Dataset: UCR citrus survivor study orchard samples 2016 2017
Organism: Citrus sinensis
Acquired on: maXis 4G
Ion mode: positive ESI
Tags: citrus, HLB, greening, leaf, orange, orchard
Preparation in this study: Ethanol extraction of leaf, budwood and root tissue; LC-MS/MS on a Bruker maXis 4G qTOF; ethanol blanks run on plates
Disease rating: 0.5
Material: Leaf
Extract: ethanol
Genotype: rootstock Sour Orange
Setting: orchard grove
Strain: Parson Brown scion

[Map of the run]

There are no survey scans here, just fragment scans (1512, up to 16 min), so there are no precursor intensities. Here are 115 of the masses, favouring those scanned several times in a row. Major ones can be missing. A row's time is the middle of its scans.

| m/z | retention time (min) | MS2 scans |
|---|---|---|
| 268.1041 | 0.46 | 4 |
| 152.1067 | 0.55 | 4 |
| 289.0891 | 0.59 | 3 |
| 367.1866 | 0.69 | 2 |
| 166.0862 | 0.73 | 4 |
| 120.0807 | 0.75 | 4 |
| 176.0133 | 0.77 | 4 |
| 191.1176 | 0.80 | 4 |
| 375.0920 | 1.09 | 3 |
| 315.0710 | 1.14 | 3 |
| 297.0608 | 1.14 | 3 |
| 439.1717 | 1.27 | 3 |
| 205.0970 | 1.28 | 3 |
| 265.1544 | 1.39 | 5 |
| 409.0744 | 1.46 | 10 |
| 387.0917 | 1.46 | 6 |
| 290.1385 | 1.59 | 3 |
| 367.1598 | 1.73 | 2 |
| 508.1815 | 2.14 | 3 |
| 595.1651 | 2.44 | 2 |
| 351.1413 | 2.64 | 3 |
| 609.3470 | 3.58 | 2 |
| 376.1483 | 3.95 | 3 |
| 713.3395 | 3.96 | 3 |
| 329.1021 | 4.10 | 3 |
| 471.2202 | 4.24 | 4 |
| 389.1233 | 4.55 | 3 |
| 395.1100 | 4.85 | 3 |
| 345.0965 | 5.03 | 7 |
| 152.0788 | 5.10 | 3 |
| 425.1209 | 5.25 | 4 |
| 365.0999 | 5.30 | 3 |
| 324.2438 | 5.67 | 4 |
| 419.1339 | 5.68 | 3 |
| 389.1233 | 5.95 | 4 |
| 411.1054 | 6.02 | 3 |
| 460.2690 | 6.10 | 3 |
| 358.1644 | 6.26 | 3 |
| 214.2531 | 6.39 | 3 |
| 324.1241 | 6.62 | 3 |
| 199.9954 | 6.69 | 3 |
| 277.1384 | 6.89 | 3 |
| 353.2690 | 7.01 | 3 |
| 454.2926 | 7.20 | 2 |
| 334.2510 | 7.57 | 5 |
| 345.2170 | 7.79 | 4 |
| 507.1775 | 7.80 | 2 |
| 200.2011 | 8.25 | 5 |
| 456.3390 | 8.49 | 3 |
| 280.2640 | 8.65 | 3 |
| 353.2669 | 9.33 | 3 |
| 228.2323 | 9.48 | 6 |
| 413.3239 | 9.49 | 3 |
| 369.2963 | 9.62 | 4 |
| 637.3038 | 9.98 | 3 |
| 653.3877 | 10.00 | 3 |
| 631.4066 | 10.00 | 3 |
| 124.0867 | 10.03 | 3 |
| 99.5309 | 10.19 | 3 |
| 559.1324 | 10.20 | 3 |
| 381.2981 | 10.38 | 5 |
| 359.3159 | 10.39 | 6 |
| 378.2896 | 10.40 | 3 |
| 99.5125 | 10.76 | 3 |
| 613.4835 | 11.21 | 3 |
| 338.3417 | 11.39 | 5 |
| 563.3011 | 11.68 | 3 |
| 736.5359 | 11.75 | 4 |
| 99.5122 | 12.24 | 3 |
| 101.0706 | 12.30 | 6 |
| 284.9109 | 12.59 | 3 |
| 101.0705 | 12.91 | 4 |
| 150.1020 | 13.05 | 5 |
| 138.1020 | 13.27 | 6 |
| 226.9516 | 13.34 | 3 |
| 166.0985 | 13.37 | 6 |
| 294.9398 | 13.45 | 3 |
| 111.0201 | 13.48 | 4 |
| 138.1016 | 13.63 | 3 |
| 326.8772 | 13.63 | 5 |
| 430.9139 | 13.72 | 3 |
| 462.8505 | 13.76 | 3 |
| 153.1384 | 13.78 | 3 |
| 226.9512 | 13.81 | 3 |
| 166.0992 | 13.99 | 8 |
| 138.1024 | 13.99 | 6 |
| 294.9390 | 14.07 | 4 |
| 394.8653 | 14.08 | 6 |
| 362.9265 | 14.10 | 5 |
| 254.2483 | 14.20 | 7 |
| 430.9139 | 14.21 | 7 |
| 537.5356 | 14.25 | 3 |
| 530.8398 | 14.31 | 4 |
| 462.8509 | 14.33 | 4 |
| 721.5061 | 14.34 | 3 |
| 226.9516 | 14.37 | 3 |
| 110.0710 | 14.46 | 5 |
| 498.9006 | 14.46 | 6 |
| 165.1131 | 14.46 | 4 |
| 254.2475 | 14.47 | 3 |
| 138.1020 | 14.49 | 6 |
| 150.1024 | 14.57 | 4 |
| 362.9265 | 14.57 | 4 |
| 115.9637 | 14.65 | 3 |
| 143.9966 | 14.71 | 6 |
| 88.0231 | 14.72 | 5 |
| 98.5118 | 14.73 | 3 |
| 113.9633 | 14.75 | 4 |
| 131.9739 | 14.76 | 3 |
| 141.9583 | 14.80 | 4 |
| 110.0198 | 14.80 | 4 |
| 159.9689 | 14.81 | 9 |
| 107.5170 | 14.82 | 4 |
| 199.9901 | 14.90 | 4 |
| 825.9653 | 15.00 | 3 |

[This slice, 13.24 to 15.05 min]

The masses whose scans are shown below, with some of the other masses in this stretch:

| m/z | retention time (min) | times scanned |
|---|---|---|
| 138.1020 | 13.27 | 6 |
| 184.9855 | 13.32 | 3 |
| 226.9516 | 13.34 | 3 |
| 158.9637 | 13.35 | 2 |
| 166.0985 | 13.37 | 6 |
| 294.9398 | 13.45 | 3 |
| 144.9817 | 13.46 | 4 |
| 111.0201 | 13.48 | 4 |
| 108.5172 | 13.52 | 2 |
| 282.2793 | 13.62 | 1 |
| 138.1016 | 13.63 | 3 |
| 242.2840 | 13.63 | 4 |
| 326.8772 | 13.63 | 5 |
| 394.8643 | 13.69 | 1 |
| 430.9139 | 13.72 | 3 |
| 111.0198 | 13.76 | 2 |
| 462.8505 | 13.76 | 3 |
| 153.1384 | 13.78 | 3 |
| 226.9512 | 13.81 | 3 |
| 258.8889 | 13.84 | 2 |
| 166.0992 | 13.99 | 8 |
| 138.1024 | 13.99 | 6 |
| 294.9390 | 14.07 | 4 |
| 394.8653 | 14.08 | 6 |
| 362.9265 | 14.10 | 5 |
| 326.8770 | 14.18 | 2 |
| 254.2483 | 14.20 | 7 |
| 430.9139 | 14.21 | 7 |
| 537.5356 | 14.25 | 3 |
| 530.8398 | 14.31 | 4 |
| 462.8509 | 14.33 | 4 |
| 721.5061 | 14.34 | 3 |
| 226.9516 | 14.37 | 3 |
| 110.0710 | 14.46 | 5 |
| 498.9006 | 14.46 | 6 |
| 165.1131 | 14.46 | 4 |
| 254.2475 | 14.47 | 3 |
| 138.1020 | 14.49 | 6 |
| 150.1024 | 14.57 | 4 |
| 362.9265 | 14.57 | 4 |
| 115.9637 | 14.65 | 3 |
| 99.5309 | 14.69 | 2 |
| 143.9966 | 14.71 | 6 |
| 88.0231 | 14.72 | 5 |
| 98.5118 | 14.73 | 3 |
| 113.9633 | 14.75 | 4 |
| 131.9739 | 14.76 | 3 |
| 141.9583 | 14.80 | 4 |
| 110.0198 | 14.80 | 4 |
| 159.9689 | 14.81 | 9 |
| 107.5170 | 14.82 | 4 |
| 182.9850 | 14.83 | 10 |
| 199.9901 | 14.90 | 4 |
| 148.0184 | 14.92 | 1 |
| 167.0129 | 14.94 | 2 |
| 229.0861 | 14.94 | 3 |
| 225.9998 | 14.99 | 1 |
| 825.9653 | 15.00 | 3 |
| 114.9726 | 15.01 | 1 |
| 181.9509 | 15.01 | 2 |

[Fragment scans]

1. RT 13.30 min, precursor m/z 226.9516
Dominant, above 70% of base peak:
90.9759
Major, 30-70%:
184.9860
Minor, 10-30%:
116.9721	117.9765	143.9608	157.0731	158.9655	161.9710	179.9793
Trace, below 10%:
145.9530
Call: Reads as salt cluster ion. (p = 0.80)

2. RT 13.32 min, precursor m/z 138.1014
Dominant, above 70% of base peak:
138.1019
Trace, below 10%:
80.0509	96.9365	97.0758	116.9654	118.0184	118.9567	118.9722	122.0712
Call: Tentative composition C7H12N3+. This scan alone may not settle the call.

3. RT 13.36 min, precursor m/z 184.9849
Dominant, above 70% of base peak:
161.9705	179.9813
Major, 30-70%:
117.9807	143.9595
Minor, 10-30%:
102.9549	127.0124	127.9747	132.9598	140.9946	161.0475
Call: Reads as inorganic or metal-containing ion. (p = 0.80)

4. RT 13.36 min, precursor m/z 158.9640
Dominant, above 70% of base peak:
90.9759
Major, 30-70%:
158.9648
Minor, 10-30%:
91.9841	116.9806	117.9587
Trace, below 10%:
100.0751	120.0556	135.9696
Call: Reads as salt cluster ion. This scan alone may not settle the call. (p = 0.95)

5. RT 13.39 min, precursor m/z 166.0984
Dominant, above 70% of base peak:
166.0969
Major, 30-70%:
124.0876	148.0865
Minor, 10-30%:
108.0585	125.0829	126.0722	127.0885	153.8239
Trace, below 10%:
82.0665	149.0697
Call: Likely formula C8H11N3O ([M+H]+, ion C8H12N3O+). This scan alone may not settle the call. (p = 0.76).
Assigned peaks:
- 166.0969 = C8H12N3O+ (precursor)
- 149.0697 = C8H9N2O+
- 148.0865 = C8H10N3+
- 124.0876 = C6H10N3+
Possible structures for C8H11N3O [M+H]+ (probability):
- 0.07 N-(2,5-dimethylpyrimidin-4-yl)acetamide, CC(=O)Nc1nc(C)ncc1C (in silico)
- 0.03 CC(=O)Nc1cnc(C)nc1C (in silico)
- 0.03 CC(=O)Nc1nc(C)cnc1C (in silico)
- 0.87 something else

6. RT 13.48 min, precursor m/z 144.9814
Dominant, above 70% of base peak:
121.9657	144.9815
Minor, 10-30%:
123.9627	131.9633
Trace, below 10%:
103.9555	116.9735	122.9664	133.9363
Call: Reads as inorganic or metal-containing ion. (p = 0.80)

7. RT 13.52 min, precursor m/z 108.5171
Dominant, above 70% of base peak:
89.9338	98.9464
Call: Reads as inorganic or metal-containing ion. (p = 0.80)

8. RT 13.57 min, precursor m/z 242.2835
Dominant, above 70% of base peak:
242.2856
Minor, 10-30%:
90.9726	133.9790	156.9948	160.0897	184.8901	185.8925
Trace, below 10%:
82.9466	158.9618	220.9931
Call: Composition C16H36N+; not identified further. This scan alone may not settle the call.

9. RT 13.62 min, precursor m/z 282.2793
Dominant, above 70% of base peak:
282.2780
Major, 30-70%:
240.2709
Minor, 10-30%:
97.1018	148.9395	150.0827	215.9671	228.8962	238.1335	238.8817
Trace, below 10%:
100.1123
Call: Tentative composition C18H36NO+.

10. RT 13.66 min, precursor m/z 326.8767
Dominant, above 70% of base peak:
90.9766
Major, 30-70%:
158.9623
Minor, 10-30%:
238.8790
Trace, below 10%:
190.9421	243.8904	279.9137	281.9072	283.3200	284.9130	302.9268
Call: Reads as inorganic or metal-containing ion. This scan alone may not settle the call. (p = 0.69)

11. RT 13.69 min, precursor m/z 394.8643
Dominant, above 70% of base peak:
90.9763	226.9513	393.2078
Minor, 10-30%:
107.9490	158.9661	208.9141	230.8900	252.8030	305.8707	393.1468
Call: Likely salt cluster ion: C3H7O8Cl2Na5K+. This scan alone may not settle the call. (p = 0.94)

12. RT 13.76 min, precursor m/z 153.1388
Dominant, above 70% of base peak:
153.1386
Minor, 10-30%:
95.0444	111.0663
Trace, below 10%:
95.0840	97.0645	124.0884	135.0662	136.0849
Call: Tentative composition C9H17N2+. This scan alone may not settle the call.

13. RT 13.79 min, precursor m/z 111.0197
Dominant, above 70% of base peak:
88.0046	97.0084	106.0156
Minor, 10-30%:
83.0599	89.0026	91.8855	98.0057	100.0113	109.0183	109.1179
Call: Tentative composition C2H8O3P+. This scan alone may not settle the call.

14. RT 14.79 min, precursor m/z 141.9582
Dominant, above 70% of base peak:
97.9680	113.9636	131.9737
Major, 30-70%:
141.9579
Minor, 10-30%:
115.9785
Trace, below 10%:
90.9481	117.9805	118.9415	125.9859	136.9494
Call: Reads as inorganic or metal-containing ion. (p = 0.80)

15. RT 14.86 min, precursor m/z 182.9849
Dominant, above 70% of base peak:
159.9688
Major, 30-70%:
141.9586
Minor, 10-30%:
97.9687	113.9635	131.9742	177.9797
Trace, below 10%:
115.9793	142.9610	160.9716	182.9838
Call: Reads as inorganic or metal-containing ion. (p = 0.80)

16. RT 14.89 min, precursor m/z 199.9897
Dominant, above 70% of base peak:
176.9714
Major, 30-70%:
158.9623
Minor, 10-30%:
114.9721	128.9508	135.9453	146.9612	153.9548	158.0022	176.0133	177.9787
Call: Reads as inorganic or metal-containing ion. (p = 0.80)

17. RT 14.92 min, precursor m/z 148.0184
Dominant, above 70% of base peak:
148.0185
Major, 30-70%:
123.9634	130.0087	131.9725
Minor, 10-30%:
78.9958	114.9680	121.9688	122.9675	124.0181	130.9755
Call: Reads as inorganic or metal-containing ion. This scan alone may not settle the call. (p = 0.68)

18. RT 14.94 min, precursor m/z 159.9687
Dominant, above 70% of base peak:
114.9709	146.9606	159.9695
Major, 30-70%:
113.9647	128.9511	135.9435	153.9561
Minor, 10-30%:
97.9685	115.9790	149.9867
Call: Reads as inorganic or metal-containing ion. (p = 0.80)

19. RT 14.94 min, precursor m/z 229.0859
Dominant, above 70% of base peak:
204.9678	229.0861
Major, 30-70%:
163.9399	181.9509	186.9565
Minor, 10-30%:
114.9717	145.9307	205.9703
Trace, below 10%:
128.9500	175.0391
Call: Likely formula C14H12O3 ([M+H]+, ion C14H13O3+). Some main peaks are unassigned, so the spectrum may be mixed.

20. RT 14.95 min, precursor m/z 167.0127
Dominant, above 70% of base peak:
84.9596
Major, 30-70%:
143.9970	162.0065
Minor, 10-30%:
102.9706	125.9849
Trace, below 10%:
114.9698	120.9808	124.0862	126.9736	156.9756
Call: Reads as inorganic or metal-containing ion. (p = 0.80)

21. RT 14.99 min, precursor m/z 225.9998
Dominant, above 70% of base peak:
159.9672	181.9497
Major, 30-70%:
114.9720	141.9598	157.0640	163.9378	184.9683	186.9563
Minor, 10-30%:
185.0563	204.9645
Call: Candidate ion formulas, none certain: C5H8NO7S+, score 0.09. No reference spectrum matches.

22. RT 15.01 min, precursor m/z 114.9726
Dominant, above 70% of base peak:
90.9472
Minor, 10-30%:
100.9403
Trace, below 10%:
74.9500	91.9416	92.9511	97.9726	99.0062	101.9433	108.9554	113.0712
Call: Reads as inorganic or metal-containing ion. (p = 0.80)

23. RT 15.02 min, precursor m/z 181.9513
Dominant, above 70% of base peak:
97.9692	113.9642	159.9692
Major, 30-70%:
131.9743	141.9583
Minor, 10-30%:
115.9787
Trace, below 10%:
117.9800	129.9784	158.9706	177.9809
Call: Reads as inorganic or metal-containing ion. (p = 0.80)

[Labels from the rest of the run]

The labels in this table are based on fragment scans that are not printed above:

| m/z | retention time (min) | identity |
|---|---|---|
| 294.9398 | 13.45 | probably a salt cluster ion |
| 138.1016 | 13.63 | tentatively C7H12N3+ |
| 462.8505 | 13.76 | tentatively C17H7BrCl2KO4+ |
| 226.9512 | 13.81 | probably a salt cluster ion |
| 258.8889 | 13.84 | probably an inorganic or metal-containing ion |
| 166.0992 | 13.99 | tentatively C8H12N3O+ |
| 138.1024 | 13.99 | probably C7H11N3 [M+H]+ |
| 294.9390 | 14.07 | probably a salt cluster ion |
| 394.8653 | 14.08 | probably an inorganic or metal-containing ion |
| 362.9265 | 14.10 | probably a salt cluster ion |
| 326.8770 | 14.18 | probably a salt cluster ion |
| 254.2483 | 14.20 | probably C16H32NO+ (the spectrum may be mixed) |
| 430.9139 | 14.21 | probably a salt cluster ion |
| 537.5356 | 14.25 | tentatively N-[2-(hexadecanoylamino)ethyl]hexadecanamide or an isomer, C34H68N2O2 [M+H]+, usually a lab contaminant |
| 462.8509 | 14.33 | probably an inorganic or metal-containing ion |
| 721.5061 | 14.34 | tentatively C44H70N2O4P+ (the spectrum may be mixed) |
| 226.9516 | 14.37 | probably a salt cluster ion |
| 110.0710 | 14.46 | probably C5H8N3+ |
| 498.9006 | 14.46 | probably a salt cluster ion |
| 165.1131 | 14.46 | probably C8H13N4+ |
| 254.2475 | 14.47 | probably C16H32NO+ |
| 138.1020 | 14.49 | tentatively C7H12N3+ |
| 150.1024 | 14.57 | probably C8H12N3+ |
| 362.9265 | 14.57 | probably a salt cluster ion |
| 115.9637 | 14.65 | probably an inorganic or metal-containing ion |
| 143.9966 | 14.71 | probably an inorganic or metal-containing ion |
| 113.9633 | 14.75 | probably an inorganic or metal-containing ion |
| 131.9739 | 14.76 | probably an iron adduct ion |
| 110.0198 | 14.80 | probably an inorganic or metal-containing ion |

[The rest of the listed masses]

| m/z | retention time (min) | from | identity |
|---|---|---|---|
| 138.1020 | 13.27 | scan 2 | tentatively C7H12N3+ |
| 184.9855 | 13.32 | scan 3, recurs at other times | probably an inorganic or metal-containing ion (perhaps background, or a peak's tail) |
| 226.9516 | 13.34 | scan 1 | probably a salt cluster ion |
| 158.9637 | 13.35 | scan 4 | probably a salt cluster ion |
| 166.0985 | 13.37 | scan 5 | probably C8H11N3O [M+H]+ |
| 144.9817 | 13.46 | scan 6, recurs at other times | probably an inorganic or metal-containing ion (perhaps background, or a peak's tail) |
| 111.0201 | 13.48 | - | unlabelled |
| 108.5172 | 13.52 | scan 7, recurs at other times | probably an inorganic or metal-containing ion (perhaps background, or a peak's tail) |
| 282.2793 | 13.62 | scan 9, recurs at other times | tentatively C18H36NO+ (perhaps background, or a peak's tail) |
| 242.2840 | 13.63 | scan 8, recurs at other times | probably C16H36N+ (perhaps background, or a peak's tail) |
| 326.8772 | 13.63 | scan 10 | probably an inorganic or metal-containing ion |
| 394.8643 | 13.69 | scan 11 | probably a salt cluster ion |
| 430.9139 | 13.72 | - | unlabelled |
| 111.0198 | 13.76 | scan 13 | tentatively C2H8O3P+ |
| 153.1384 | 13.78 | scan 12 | tentatively C9H17N2+ |
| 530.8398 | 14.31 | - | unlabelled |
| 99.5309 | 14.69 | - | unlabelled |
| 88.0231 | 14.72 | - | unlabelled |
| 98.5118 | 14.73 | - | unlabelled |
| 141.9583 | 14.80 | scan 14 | probably an inorganic or metal-containing ion |
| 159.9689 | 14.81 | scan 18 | probably an inorganic or metal-containing ion |
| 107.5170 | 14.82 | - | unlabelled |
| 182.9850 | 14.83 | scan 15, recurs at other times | probably an inorganic or metal-containing ion (perhaps background, or a peak's tail) |
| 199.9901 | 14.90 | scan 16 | probably an inorganic or metal-containing ion |
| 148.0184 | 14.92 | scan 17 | probably an inorganic or metal-containing ion |
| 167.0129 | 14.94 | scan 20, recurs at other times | probably an inorganic or metal-containing ion (perhaps background, or a peak's tail) |
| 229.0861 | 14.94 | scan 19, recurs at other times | probably C14H12O3 [M+H]+ (the spectrum may be mixed) (perhaps background, or a peak's tail) |
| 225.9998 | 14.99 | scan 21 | unlabelled |
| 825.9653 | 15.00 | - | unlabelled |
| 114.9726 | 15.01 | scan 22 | probably an inorganic or metal-containing ion |
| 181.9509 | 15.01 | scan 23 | probably an inorganic or metal-containing ion |